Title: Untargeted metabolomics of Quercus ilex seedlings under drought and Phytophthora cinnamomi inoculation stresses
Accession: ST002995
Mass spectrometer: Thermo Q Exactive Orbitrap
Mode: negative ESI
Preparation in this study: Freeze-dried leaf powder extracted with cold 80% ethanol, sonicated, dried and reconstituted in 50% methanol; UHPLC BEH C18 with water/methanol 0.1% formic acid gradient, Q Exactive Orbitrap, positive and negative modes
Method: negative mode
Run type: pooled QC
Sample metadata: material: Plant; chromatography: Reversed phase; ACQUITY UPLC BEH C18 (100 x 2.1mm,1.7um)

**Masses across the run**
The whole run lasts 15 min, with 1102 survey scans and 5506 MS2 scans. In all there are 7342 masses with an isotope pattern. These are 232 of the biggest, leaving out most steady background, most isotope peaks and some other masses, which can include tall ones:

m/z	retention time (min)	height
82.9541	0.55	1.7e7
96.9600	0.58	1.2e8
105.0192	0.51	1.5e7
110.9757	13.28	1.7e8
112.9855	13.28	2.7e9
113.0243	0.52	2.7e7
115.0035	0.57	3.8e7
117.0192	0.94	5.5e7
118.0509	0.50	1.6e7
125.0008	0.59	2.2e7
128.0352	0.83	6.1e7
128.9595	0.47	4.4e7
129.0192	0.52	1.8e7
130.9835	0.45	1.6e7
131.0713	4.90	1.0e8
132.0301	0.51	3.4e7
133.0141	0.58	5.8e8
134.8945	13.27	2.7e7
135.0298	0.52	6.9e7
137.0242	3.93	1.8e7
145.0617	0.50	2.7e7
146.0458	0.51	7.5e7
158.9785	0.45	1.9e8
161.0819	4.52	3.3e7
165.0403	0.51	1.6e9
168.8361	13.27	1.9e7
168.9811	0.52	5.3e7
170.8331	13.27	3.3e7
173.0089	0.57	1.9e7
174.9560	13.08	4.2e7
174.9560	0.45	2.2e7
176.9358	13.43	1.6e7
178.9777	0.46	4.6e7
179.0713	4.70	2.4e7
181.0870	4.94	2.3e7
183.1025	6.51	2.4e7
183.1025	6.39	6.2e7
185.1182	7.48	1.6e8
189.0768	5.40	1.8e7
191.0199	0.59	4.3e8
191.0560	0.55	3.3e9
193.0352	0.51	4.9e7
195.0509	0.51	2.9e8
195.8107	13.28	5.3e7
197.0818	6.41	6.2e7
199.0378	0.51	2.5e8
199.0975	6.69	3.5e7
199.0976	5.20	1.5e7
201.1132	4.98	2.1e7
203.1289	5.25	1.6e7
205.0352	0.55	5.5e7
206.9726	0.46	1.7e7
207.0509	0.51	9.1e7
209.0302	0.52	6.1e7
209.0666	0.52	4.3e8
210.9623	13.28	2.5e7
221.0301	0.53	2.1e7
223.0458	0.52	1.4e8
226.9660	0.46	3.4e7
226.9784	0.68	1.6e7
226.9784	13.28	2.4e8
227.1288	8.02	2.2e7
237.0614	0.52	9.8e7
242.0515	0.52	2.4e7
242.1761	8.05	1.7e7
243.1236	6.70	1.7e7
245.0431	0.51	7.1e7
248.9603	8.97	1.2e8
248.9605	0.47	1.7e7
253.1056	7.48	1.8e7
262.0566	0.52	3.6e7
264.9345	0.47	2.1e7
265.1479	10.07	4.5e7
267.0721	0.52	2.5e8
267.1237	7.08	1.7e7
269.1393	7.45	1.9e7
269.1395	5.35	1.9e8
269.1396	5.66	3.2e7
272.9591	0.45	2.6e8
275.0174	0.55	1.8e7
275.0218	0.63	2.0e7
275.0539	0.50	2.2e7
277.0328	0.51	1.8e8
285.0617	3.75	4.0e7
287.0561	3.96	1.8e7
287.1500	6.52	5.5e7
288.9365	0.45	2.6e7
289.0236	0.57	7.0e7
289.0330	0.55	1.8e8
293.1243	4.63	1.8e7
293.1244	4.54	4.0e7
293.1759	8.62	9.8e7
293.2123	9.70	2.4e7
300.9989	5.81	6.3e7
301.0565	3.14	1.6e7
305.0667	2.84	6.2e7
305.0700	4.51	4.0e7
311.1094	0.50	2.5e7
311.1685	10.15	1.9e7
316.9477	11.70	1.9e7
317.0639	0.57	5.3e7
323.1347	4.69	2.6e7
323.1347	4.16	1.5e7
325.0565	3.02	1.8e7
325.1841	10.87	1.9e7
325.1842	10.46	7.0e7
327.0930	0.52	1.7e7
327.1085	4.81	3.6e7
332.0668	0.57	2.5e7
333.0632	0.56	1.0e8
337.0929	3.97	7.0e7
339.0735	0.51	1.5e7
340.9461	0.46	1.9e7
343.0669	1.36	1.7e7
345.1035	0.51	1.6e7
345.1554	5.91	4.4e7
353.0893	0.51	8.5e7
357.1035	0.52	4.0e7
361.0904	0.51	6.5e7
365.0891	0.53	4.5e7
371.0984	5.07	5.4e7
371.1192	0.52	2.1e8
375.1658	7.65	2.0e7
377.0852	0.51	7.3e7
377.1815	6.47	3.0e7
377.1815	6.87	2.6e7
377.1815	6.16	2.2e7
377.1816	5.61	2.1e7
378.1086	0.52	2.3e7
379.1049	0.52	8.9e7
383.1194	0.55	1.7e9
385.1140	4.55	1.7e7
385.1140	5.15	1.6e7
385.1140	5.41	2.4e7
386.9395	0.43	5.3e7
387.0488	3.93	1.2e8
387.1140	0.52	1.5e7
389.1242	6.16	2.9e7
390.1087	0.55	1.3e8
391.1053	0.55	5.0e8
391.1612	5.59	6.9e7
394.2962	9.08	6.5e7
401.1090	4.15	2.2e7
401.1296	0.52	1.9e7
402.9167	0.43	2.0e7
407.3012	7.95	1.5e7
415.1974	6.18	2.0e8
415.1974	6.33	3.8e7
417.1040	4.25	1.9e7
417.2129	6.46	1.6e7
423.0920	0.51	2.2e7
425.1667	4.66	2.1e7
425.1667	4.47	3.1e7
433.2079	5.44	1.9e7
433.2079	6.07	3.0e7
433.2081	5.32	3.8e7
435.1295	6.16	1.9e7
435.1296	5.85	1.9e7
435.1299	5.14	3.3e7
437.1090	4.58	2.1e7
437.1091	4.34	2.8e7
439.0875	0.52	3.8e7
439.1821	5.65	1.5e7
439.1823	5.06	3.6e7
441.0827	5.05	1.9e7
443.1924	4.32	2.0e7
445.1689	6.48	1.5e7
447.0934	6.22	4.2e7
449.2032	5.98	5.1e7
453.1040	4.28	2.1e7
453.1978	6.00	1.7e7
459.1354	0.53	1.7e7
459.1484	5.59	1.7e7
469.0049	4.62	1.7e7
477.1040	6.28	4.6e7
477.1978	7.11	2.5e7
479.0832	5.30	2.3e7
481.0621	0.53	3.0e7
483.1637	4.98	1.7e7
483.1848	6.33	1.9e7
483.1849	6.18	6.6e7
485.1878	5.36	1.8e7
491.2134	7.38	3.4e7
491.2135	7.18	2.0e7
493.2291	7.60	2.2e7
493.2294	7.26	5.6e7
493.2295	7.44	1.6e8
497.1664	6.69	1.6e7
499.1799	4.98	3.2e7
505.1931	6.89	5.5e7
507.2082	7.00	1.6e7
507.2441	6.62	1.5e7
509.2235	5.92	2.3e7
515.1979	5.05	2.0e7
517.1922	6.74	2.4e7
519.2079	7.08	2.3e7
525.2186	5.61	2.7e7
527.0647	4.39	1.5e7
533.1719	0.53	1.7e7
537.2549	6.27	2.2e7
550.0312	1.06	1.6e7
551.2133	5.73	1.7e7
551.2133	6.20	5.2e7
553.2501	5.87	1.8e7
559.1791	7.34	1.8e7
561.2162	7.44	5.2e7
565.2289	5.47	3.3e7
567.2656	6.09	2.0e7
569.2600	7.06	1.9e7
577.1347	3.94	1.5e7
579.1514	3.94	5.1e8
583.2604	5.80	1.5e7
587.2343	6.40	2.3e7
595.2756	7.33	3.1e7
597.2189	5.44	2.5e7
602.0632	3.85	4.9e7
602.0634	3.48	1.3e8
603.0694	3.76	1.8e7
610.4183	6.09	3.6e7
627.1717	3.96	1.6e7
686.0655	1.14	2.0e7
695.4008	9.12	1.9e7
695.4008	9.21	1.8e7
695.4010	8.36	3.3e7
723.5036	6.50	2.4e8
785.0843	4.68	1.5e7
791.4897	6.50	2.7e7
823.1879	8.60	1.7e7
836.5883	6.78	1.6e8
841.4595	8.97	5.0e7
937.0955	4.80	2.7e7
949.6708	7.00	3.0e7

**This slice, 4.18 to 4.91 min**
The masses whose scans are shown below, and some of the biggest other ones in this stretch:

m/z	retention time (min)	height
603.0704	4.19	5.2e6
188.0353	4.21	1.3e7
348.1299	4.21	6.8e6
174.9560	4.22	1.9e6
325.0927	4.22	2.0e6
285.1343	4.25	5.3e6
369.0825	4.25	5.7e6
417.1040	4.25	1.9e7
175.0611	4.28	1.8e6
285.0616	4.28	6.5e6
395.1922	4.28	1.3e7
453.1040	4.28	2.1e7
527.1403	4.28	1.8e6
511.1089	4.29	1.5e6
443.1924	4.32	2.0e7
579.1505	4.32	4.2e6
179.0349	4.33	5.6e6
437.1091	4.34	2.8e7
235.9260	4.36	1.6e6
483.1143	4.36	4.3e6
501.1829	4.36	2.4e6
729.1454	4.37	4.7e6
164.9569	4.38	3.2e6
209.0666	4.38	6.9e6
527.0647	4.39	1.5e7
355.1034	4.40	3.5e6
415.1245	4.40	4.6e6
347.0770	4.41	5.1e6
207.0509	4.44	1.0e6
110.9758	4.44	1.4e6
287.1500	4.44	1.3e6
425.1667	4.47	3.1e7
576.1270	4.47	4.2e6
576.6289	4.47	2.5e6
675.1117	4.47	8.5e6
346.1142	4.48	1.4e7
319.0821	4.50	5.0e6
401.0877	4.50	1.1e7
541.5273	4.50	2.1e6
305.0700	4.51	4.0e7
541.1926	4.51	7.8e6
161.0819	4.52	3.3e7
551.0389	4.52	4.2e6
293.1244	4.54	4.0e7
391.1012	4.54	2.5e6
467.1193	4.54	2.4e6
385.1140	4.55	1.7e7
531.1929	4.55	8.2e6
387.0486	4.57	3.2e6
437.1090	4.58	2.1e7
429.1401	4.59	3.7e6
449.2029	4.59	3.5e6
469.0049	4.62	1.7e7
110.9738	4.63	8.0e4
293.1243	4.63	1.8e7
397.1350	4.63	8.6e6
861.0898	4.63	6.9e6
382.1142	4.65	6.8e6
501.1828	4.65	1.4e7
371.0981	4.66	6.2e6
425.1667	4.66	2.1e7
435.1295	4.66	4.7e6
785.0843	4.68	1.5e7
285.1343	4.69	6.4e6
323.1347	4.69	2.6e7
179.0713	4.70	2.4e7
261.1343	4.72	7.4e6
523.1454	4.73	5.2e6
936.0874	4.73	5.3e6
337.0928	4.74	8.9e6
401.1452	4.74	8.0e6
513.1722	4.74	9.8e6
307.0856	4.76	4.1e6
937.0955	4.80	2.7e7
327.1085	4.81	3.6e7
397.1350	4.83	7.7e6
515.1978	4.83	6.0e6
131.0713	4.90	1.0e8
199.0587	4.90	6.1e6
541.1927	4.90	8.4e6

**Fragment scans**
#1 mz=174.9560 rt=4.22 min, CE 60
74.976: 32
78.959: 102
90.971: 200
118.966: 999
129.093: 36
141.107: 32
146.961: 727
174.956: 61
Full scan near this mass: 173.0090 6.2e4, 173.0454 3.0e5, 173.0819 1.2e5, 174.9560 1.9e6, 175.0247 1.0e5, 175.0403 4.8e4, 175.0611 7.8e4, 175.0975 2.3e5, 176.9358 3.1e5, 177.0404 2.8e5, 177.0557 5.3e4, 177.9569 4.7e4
Reads as calcium adduct ion (CaC3H3O6-). (p = 0.89)

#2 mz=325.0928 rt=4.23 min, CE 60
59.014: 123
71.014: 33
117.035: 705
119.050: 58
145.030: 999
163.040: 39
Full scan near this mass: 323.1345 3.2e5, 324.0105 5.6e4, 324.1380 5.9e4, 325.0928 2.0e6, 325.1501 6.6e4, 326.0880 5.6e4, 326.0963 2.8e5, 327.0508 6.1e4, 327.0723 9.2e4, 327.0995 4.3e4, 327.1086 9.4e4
[M-H]- of C15H18O8; a weak lead is O=C(C=Cc1ccc(O)cc1)OC1C(O)OC(CO)C(O)C1O or something close to it. (p = 0.52).
Assigned peaks:
59.014: C2H3O2-
117.035: C8H5O-
119.050: C8H7O-
145.030: C9H5O2-
Possible structures for C15H18O8 [M-H]- (probability):
0.22 O=C(C=Cc1ccc(O)cc1)OC1C(O)OC(CO)C(O)C1O
0.03 O=C(C=Cc1ccc(O)cc1)OC1C(CO)OC(O)C(O)C1O
0.75 other

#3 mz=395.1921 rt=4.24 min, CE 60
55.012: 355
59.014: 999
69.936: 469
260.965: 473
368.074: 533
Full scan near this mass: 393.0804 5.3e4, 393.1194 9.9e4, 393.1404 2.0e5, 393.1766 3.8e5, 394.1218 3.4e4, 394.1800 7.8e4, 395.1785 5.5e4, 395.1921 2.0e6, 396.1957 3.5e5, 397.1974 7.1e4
Ion formula C17H31O10-; adduct and structure open. A better scan would help confirm this. Some main peaks are unassigned, so the spectrum may be mixed.

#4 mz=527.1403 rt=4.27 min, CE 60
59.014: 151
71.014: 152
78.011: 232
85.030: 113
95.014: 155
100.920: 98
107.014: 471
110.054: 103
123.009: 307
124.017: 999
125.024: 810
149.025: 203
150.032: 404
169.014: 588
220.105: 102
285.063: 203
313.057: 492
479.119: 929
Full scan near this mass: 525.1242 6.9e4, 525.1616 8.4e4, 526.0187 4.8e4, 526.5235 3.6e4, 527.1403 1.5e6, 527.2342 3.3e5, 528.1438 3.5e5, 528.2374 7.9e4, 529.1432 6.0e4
[M-H]- of C23H28O14; a weak lead is COc1cc(C(O)C(CO)OC2OC(COC(=O)c3cc(O)c(O)c(O)c3)C(O)C(O)C2O)ccc1O or something close to it. (p = 0.51).
Assigned peaks:
59.014: C2H3O2-
71.014: C3H3O2-
85.030: C4H5O2-
95.014: C5H3O2-
124.017: C6H4O3-•
125.024: C6H5O3-
149.025: C8H5O3-
150.032: C8H6O3-•
169.014: C7H5O5-
285.063: C12H13O8-
313.057: C13H13O9-
479.119: C22H23O12- (CH4O2 lost)

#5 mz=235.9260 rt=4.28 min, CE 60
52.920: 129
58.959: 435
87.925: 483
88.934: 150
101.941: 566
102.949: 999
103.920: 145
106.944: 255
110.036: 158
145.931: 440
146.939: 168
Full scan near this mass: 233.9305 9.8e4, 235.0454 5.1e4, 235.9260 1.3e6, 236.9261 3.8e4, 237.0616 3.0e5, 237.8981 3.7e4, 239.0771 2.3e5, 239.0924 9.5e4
Reads as inorganic or metal-containing ion. (p = 0.80)

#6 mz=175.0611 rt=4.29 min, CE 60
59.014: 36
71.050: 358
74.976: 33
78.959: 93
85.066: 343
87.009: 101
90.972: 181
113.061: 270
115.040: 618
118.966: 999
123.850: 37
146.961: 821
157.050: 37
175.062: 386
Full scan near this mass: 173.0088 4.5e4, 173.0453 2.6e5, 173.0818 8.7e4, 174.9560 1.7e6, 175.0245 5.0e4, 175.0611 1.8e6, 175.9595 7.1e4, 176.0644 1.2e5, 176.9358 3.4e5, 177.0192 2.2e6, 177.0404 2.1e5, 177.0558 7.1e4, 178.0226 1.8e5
Ion formula C7H11O5-; adduct and structure open. The spectrum may be mixed.

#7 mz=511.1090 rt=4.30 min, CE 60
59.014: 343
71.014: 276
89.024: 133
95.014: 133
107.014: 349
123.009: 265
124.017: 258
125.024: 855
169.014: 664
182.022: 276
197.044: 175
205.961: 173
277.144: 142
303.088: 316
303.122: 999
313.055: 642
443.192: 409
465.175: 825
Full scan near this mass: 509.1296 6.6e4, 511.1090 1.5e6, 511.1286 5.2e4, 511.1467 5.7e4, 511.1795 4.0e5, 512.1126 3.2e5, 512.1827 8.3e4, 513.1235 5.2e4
Best ion formula, uncertain: C22H23O14-. This ion alone may not settle the call. (p = 0.83).
Assigned peaks:
59.014: C2H3O2-
71.014: C3H3O2-
89.024: C3H5O3-
95.014: C5H3O2-
124.017: C6H4O3-•
125.024: C6H5O3-
169.014: C7H5O5-
182.022: C8H6O5-•
303.088: C16H15O6-

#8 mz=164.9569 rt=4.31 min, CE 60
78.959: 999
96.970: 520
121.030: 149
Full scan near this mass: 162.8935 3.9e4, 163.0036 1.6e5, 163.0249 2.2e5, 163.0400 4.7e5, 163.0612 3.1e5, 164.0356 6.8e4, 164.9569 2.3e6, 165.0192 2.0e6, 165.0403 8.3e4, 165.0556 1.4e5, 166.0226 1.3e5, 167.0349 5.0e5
[M+Na-2H]- of CH5O6P; a weak lead is dihydroxymethyl dihydrogen phosphate, O=P(O)(O)OC(O)O or something close to it. This ion alone may not settle the call. (p = 0.51).
Assigned peaks:
78.959: O3P- (CH3NaO3 lost)
96.970: H2O4P- (CHNaO2 lost)

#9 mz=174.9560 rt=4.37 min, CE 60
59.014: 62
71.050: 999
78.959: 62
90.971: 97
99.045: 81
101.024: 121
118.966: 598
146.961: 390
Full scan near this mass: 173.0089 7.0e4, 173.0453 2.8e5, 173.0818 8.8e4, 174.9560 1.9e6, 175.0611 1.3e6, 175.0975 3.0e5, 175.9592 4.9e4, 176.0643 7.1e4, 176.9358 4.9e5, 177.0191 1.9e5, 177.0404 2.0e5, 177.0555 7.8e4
Reads as inorganic or metal-containing ion. A better scan would help confirm this. (p = 0.78)

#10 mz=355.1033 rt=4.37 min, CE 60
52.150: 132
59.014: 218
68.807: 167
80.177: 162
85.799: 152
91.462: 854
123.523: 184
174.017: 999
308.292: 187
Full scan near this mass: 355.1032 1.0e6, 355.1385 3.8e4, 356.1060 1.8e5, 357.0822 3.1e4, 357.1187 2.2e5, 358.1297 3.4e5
Best ion formula, uncertain: C16H19O9-. Some main peaks are unassigned, so the spectrum may be mixed.

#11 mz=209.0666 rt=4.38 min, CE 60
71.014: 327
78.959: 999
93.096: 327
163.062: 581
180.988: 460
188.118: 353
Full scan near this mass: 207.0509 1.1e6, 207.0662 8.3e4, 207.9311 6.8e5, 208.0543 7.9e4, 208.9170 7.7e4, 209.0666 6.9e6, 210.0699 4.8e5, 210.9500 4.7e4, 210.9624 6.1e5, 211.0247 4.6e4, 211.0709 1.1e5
Ion formula C7H13O7-; adduct and structure open. Some main peaks are unassigned, so the spectrum may be mixed.

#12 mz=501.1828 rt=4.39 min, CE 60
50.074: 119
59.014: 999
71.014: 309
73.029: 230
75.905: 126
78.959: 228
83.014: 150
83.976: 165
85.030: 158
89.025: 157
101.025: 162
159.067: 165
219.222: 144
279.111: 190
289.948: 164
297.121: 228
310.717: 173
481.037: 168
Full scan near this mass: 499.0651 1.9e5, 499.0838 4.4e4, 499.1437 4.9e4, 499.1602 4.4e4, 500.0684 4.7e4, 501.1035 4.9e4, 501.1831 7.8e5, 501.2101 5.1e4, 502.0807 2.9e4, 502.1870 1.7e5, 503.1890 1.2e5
Small ions: 159.067 C7H11O4-, 101.025 C4H5O3-, 89.025 C3H5O3-, 85.030 C4H5O2-, 83.014 C4H3O2-, 73.029 C3H5O2-, 71.014 C3H3O2-, 59.014 C2H3O2-. Possible markers: 89.025 (lactate).

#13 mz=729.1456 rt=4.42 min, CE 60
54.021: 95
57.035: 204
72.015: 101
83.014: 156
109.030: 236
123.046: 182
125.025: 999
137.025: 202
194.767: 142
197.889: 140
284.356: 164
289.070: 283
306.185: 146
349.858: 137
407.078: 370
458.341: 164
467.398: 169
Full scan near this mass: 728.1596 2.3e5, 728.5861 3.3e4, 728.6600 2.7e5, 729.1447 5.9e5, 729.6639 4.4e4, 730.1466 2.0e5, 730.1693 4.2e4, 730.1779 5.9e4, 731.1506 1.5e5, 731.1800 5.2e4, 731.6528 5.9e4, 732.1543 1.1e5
Best ion formula, uncertain: C37H29O16-. (p = 0.51).
Assigned peaks:
57.035: C3H5O-
83.014: C4H3O2-
109.030: C6H5O2-
123.046: C7H7O2-
125.025: C6H5O3-
137.025: C7H5O3-
407.078: C22H15O8-

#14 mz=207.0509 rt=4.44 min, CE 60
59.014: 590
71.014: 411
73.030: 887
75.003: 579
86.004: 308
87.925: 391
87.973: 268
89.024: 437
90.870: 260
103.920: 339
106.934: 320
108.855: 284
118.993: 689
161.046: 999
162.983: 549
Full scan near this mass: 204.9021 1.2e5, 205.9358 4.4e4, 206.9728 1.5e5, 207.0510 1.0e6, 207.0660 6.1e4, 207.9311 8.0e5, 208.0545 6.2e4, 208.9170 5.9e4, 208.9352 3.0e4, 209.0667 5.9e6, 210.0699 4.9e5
Ion formula C7H11O7-; adduct and structure open. Some main peaks are unassigned, so the spectrum may be mixed.

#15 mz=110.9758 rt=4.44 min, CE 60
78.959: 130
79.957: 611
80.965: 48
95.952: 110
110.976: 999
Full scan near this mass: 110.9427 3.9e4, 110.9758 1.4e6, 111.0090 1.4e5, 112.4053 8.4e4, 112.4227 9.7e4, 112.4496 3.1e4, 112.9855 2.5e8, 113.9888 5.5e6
Reads as magnesium adduct ion (MgC3H3OS-). (p = 0.68)

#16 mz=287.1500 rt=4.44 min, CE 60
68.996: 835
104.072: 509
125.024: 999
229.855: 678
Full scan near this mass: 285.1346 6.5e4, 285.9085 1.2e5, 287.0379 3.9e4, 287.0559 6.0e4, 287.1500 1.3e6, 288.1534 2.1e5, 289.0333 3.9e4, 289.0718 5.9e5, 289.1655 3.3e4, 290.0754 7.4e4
Best ion formula, uncertain: C14H23O6-. Some main peaks are unassigned, so the spectrum may be mixed.

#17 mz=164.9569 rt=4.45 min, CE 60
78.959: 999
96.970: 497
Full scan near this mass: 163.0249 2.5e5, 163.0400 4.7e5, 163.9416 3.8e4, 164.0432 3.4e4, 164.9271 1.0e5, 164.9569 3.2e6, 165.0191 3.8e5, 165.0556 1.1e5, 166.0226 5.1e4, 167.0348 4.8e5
[M+Na-2H]- of CH5O6P; a weak lead is dihydroxymethyl dihydrogen phosphate, O=P(O)(O)OC(O)O or something close to it. This ion alone may not settle the call. (p = 0.51).
Assigned peaks:
78.959: O3P- (CH3NaO3 lost)
96.970: H2O4P- (CHNaO2 lost)

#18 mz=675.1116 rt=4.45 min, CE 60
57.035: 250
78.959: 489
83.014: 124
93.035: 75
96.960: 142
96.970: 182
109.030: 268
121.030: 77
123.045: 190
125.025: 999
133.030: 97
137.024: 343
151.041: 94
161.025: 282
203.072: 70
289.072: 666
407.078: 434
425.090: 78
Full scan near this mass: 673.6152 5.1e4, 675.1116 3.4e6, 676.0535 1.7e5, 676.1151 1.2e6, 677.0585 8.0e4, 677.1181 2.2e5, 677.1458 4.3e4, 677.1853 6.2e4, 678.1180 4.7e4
Small ions: 125.025 C6H5O3-, 123.045 C7H7O2-, 109.030 C6H5O2-, 93.035 C6H5O-, 83.014 C4H3O2-, 57.035 C3H5O-.

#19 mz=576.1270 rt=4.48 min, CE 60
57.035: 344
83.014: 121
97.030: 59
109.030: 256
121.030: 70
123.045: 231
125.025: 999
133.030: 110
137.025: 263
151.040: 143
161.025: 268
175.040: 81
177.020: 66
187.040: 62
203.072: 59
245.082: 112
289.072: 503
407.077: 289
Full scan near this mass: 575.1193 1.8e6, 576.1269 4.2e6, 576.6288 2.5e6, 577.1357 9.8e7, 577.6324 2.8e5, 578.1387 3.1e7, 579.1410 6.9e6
Small ions: 125.025 C6H5O3-, 123.045 C7H7O2-, 109.030 C6H5O2-, 97.030 C5H5O2-, 83.014 C4H3O2-, 57.035 C3H5O-.

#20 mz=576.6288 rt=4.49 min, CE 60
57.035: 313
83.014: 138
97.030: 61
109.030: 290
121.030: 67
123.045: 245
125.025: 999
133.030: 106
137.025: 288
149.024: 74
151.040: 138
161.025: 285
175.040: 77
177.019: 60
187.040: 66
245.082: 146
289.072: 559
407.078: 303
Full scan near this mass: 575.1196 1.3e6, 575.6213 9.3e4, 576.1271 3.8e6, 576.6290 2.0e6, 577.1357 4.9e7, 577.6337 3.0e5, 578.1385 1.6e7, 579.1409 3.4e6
Small ions: 125.025 C6H5O3-, 123.045 C7H7O2-, 109.030 C6H5O2-, 97.030 C5H5O2-, 83.014 C4H3O2-, 57.035 C3H5O-.

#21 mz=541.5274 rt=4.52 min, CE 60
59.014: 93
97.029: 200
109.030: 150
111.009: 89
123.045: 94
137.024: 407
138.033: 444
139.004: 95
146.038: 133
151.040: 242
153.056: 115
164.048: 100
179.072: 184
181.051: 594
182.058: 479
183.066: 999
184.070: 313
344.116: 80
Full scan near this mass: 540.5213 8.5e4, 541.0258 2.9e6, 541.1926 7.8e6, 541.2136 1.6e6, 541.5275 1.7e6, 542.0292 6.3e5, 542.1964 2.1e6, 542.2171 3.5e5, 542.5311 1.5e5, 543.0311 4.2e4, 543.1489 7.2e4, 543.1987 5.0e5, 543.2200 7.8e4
Small ions: 153.056 C8H9O3-, 123.045 C7H7O2-, 111.009 C5H3O3-, 109.030 C6H5O2-, 97.029 C5H5O2-, 59.014 C2H3O2-. The spectrum may be mixed.

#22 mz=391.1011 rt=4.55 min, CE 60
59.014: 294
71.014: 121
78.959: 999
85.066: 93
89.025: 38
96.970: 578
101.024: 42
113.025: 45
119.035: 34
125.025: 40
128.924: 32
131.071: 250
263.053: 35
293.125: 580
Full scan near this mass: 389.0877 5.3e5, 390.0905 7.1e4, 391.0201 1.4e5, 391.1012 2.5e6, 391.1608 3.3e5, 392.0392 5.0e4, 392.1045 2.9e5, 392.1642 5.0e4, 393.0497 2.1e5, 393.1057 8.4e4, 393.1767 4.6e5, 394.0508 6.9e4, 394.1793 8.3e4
Best ion formula, uncertain: C12H24O12P-. (p = 0.65).
Assigned peaks:
59.014: C2H3O2-
71.014: C3H3O2-
78.959: O3P-
85.066: C5H9O-
96.970: H2O4P-
101.024: C4H5O3-
113.025: C5H5O3-
131.071: C6H11O3-
293.125: C12H21O8- (H3PO4 lost)

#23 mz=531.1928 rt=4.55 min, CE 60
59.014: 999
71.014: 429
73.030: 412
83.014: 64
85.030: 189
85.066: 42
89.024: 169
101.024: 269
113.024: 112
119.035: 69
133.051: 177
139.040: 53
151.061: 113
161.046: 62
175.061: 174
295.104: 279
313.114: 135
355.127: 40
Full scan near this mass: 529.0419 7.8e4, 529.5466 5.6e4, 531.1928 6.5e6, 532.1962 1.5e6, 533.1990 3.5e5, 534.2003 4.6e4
Ion formula C20H35O16-; adduct and structure open. (p = 1.00).
Assigned peaks:
59.014: C2H3O2-
71.014: C3H3O2-
73.030: C3H5O2-
83.014: C4H3O2-
85.030: C4H5O2-
85.066: C5H9O-
89.024: C3H5O3-
101.024: C4H5O3-
113.024: C5H5O3-
119.035: C4H7O4-
133.051: C5H9O4-
139.040: C7H7O3-
151.061: C5H11O5-
161.046: C6H9O5-
175.061: C7H11O5-
295.104: C11H19O9-
313.114: C11H21O10-

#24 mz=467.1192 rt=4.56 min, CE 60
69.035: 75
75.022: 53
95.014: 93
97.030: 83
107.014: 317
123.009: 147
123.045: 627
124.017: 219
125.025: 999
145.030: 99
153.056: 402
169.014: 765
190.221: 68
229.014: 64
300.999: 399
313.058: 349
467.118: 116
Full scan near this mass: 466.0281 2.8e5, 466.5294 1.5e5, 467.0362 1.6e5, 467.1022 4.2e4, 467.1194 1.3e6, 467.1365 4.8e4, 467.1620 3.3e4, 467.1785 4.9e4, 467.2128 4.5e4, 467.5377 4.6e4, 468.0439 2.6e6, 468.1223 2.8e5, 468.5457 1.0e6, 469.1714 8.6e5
Ion formula C21H23O12-; adduct and structure open. (p = 1.00). Class: Organooxygen compounds.
Assigned peaks:
69.035: C4H5O-
95.014: C5H3O2-
97.030: C5H5O2-
123.045: C7H7O2-
124.017: C6H4O3-•
125.025: C6H5O3-
145.030: C9H5O2-
153.056: C8H9O3-
169.014: C7H5O5-
313.058: C13H13O9-
467.118: C21H23O12- (precursor)

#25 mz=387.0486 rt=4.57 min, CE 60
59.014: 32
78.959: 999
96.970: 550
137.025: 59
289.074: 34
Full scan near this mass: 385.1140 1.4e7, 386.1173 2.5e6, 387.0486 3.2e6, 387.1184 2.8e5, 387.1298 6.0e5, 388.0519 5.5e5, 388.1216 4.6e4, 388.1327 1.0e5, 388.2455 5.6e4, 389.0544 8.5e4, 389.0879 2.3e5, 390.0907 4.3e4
Ion C15H16O10P-, likely [M-H]- of C15H17O10P; structure open. (p = 0.76).
Assigned peaks:
78.959: O3P-
96.970: H2O4P-
137.025: C7H5O3-

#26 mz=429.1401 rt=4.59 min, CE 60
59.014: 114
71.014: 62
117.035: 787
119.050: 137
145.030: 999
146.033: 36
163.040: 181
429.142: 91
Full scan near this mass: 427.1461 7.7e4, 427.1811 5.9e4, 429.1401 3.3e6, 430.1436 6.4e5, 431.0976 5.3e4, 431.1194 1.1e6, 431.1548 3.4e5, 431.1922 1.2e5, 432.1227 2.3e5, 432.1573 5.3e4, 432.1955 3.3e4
Ion C19H25O11-, likely [M-H]- of C19H26O11; structure open. (p = 1.00).
Assigned peaks:
59.014: C2H3O2-
71.014: C3H3O2-
117.035: C8H5O-
119.050: C8H7O-
145.030: C9H5O2-
163.040: C9H7O3-
429.142: C19H25O11- (precursor)
Possible structures for C19H26O11 [M-H]- (probability):
0.09 O=C(C=Cc1ccc(O)cc1)OCC1OC(OCC(O)C(O)CO)C(O)C(O)C1O (in silico)
0.04 O=C(C=Cc1ccc(O)cc1)OC1C(CO)OC(OCC(O)C(O)CO)C(O)C1O (in silico)
0.87 other

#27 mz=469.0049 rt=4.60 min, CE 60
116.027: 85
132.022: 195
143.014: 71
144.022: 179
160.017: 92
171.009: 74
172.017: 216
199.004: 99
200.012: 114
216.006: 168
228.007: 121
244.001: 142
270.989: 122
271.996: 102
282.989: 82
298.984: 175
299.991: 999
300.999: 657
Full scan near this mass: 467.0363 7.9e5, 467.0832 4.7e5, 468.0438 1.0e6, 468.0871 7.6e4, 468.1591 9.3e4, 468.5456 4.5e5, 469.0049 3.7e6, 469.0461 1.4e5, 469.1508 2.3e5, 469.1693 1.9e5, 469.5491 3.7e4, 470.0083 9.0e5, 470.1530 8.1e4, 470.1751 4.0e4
Ion C21H9O13-, likely [M-H]- of C21H10O13; structure open. (p = 0.97).
Possible structures for C21H10O13 [M-H]- (probability):
0.13 Valoneic acid dilactone, O=C(O)c1cc(O)c(O)c(O)c1Oc1cc2c(=O)oc3c(O)c(O)cc4c(=O)oc(c1O)c2c34
0.87 other

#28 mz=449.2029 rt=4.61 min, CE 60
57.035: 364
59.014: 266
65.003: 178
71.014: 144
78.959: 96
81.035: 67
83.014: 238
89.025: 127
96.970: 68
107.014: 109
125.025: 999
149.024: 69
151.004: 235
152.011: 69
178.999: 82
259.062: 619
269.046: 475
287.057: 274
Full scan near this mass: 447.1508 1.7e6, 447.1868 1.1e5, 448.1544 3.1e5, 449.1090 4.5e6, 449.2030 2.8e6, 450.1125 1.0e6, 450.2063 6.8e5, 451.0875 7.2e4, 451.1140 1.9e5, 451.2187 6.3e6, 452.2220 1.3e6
Ion C20H33O11-, likely [M+HCOO]- of C19H32O9; structure open. (p = 0.90) The spectrum may be mixed.
Assigned peaks:
57.035: C3H5O-
59.014: C2H3O2-
65.003: C4HO-
71.014: C3H3O2-
81.035: C5H5O-
83.014: C4H3O2-
89.025: C3H5O3-
125.025: C6H5O3-
149.024: C8H5O3-

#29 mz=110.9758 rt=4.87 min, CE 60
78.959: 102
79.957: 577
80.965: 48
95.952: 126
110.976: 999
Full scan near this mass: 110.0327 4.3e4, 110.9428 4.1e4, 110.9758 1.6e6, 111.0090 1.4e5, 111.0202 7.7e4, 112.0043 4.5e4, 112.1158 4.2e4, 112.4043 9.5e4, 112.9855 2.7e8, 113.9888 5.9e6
Reads as magnesium adduct ion (MgC3H3OS-). (p = 0.68)

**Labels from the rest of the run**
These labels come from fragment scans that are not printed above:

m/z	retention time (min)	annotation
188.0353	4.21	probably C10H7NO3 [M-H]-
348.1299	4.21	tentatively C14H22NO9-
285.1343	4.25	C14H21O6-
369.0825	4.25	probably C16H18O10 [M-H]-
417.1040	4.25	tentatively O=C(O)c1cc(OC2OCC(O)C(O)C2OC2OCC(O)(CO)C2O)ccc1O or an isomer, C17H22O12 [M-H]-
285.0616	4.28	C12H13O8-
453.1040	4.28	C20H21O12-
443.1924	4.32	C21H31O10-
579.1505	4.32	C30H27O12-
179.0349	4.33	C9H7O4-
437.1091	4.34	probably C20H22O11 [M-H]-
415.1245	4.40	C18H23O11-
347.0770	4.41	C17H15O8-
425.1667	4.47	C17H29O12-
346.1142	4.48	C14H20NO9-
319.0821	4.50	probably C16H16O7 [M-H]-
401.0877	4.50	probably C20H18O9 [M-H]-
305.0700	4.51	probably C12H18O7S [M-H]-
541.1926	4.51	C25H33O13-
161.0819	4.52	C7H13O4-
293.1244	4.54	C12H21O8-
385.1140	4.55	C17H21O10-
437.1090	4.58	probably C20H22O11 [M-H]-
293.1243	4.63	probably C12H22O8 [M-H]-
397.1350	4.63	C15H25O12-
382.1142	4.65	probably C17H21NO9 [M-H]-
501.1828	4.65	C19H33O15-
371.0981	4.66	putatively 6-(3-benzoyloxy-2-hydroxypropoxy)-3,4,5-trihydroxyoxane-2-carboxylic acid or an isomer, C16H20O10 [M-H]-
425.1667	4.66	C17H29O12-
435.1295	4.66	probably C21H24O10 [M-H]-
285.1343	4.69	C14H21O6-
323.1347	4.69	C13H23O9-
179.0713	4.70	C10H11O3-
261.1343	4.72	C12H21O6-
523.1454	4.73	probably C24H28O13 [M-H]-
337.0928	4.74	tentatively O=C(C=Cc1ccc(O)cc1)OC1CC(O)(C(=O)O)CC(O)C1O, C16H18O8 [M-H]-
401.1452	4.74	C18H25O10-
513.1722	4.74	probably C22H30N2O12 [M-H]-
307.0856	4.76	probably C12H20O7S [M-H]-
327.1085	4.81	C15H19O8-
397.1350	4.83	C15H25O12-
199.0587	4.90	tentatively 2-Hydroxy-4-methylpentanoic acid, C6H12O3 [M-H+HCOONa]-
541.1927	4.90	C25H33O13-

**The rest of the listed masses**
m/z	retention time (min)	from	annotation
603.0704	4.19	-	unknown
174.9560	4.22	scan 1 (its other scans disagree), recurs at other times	probably a calcium adduct ion (perhaps background, or a peak's tail)
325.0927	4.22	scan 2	tentatively O=C(C=Cc1ccc(O)cc1)OC1C(O)OC(CO)C(O)C1O or an isomer, C15H18O8 [M-H]-
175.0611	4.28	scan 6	probably C7H11O5- (the spectrum may be mixed)
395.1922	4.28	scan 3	probably C17H31O10- (the spectrum may be mixed)
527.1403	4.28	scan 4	tentatively COc1cc(C(O)C(CO)OC2OC(COC(=O)c3cc(O)c(O)c(O)c3)C(O)C(O)C2O)ccc1O or an isomer, C23H28O14 [M-H]-
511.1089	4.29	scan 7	tentatively C22H23O14-
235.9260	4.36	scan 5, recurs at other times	probably an inorganic or metal-containing ion (perhaps background, or a peak's tail)
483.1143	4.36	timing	probably [M+HCOO]- of the molecule that gives 437.1091 (C20H22O11)
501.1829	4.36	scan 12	unknown
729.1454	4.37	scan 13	tentatively C37H29O16-
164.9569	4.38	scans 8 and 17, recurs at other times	tentatively dihydroxymethyl dihydrogen phosphate or an isomer, CH5O6P [M+Na-2H]- (perhaps background, or a peak's tail)
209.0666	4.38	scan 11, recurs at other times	probably C7H13O7- (the spectrum may be mixed) (perhaps background, or a peak's tail)
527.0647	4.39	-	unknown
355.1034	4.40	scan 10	tentatively C16H19O9- (the spectrum may be mixed)
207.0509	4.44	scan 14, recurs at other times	probably C7H11O7- (the spectrum may be mixed) (perhaps background, or a peak's tail)
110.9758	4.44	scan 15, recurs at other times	probably a magnesium adduct ion (perhaps background, or a peak's tail)
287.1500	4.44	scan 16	tentatively C14H23O6- (the spectrum may be mixed)
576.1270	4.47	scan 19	unknown
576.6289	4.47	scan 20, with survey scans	probably an isotope peak of 576.1270
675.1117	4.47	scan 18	unknown
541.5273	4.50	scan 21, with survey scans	probably an isotope peak of 541.0258
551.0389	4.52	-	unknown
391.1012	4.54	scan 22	tentatively C12H24O12P-
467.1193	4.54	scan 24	C21H23O12-
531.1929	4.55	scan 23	C20H35O16-
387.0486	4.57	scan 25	probably C15H17O10P [M-H]-
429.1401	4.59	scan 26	probably C19H26O11 [M-H]-
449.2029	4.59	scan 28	probably C19H32O9 [M+HCOO]- (the spectrum may be mixed)
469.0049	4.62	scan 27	probably C21H10O13 [M-H]-
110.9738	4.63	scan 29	probably a magnesium adduct ion
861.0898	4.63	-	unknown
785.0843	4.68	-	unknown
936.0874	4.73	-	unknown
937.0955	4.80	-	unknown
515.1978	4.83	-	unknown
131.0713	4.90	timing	probably [M-H]- of the molecule that gives 199.0587 (tentatively 2-Hydroxy-4-methylpentanoic acid)

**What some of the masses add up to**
- At 4.34 min, 2 masses probably come from one molecule, C20H22O11: 437.1091 [M-H]- and 483.1143 [M+HCOO]-.
- At 4.90 min, 2 masses probably come from one molecule, tentatively 2-Hydroxy-4-methylpentanoic acid (C6H12O3): 199.0587 [M-H+HCOONa]- and 131.0713 [M-H]-.